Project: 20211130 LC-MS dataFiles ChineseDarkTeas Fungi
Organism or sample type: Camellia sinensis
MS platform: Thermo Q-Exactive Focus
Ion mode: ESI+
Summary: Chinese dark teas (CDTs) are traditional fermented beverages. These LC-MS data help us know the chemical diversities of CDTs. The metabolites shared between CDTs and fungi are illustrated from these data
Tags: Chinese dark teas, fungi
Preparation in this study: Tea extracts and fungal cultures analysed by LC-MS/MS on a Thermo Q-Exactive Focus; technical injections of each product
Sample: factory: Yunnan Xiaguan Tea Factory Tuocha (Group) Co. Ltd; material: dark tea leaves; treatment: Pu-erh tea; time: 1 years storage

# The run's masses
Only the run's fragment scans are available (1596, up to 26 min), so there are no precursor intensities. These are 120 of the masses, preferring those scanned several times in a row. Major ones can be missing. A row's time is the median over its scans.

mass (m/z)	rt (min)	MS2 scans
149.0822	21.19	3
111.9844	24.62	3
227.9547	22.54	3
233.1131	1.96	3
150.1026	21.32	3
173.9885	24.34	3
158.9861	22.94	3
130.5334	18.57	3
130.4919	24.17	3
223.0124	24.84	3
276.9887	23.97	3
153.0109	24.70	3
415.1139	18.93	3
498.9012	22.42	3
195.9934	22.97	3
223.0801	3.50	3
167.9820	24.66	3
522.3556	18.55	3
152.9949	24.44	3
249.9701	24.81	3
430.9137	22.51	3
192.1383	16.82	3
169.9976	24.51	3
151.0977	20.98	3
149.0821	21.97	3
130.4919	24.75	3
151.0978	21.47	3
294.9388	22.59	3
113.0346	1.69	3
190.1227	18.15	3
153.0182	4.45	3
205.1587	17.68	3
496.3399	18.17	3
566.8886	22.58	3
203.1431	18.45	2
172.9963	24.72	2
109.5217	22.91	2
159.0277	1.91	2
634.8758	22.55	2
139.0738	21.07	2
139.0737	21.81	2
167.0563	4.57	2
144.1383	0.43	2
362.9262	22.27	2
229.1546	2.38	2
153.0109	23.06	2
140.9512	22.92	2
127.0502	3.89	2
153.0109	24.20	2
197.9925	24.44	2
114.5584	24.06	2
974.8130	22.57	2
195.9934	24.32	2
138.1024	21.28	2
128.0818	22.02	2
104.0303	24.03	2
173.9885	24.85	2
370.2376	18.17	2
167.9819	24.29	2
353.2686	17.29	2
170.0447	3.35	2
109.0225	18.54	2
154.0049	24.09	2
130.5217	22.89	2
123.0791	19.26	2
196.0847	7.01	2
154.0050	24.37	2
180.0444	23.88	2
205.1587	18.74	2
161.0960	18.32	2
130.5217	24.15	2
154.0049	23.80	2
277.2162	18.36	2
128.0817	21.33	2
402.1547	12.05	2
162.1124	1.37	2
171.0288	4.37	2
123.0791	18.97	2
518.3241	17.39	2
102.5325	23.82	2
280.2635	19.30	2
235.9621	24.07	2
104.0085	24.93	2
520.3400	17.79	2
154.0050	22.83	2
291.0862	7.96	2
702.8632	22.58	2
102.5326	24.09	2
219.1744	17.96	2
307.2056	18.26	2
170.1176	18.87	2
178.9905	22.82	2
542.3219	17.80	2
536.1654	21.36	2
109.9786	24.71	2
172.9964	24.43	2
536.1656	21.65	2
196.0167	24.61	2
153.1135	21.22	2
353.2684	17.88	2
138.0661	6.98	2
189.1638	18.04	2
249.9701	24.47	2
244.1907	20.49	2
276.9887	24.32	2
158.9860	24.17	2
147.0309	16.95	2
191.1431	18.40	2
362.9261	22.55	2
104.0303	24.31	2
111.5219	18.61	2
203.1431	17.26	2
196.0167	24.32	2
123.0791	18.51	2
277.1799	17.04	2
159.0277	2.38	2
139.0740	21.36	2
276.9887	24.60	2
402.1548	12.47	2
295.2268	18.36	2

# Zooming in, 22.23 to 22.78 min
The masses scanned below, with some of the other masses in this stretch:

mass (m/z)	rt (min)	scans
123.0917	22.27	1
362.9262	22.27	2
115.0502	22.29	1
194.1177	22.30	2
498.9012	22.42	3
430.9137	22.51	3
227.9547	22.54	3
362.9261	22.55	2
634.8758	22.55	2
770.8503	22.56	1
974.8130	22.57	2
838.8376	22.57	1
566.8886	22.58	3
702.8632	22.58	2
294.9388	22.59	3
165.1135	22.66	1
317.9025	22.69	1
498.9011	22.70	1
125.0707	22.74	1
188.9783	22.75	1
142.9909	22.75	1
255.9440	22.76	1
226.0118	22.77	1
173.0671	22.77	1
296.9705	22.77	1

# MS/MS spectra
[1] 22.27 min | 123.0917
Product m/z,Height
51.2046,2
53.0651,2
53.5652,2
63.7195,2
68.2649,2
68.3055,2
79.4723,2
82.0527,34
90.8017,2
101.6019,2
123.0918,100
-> Ion C7H11N2+, likely [M+H]+ of C7H10N2; structure open.

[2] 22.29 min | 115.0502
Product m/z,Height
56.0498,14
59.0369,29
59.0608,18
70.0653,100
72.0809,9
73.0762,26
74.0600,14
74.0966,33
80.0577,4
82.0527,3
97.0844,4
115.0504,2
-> Best ion formula, uncertain: C4H7N2O2+.

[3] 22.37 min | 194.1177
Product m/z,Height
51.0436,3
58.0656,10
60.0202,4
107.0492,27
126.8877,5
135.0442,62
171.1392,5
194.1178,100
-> Neutral losses: C3H9N to 135.0442. Tentatively (4-carboxyphenyl)methyl-trimethylazanium, C[N+](C)(C)Cc1ccc(C(=O)O)cc1 or a related isomer (C11H16NO2, [M]+).
Ranked candidates for C11H16NO2 [M]+: 34% (4-carboxyphenyl)methyl-trimethylazanium, C[N+](C)(C)Cc1ccc(C(=O)O)cc1 | 6% (3-carboxyphenyl)methyl-trimethylazanium, C[N+](C)(C)Cc1cccc(C(=O)O)c1 | 60% none of these

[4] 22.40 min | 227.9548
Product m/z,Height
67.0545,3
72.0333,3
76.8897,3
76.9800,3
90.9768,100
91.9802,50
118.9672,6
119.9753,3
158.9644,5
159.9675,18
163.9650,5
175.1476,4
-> Reads as inorganic or metal-containing ion.

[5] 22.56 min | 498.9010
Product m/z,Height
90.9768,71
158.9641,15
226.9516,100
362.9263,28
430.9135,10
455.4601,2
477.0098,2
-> Reads as salt cluster ion.

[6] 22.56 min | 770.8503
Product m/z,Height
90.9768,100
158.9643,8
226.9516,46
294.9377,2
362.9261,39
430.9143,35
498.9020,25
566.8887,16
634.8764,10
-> Reads as salt cluster ion.

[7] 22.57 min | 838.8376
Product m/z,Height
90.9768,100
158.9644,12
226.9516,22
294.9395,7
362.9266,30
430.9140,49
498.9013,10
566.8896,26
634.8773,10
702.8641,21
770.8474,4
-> Reads as salt cluster ion.

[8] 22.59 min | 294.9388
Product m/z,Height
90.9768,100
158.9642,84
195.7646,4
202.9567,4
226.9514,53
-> Reads as salt cluster ion.

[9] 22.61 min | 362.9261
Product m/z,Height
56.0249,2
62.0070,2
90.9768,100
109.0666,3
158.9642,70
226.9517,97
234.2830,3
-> Reads as salt cluster ion.

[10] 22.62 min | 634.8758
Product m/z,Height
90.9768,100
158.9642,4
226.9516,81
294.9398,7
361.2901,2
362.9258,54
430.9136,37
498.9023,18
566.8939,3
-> Reads as salt cluster ion.

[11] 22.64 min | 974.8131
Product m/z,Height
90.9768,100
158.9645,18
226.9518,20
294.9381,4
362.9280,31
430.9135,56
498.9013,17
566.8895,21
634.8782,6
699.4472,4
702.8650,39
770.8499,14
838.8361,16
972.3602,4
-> Reads as salt cluster ion.

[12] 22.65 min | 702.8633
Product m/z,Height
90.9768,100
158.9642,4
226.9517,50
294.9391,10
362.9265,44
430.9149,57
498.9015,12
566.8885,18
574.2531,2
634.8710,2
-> Reads as salt cluster ion.

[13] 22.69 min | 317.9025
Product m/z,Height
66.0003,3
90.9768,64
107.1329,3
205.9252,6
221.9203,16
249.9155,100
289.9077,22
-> Reads as inorganic or metal-containing ion.

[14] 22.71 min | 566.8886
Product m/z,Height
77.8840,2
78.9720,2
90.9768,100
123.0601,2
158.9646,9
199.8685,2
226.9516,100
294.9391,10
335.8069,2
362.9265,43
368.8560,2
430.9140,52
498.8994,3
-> Reads as salt cluster ion.

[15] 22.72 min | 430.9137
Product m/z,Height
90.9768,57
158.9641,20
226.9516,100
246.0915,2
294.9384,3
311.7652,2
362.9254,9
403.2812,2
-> Reads as salt cluster ion.

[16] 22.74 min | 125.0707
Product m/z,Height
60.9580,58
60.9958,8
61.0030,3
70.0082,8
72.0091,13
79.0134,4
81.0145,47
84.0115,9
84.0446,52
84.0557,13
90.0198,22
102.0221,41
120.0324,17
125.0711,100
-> Composition C6H9N2O+; not identified further. A better scan would help confirm this.

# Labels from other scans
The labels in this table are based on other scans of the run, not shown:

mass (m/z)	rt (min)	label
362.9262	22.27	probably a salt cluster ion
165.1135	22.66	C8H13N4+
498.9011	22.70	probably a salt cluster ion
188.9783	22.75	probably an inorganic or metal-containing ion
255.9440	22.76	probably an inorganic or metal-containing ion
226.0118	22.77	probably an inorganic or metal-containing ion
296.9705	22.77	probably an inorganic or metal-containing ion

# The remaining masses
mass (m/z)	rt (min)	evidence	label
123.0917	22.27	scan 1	probably C7H10N2 [M+H]+
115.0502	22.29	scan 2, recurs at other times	tentatively C4H7N2O2+ (perhaps background, or a peak's tail)
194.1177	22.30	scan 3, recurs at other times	tentatively (4-carboxyphenyl)methyl-trimethylazanium or an isomer, C11H16NO2 [M]+, usually a lab contaminant (perhaps background, or a peak's tail)
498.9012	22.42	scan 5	probably a salt cluster ion
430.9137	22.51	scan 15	probably a salt cluster ion
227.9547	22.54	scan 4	probably an inorganic or metal-containing ion
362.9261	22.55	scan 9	probably a salt cluster ion
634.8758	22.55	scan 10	probably a salt cluster ion
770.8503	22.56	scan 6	probably a salt cluster ion
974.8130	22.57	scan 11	probably a salt cluster ion
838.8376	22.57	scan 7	probably a salt cluster ion
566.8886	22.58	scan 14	probably a salt cluster ion
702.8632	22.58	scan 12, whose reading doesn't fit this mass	unknown
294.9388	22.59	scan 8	probably a salt cluster ion
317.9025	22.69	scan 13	probably an inorganic or metal-containing ion
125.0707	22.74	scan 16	probably C6H9N2O+
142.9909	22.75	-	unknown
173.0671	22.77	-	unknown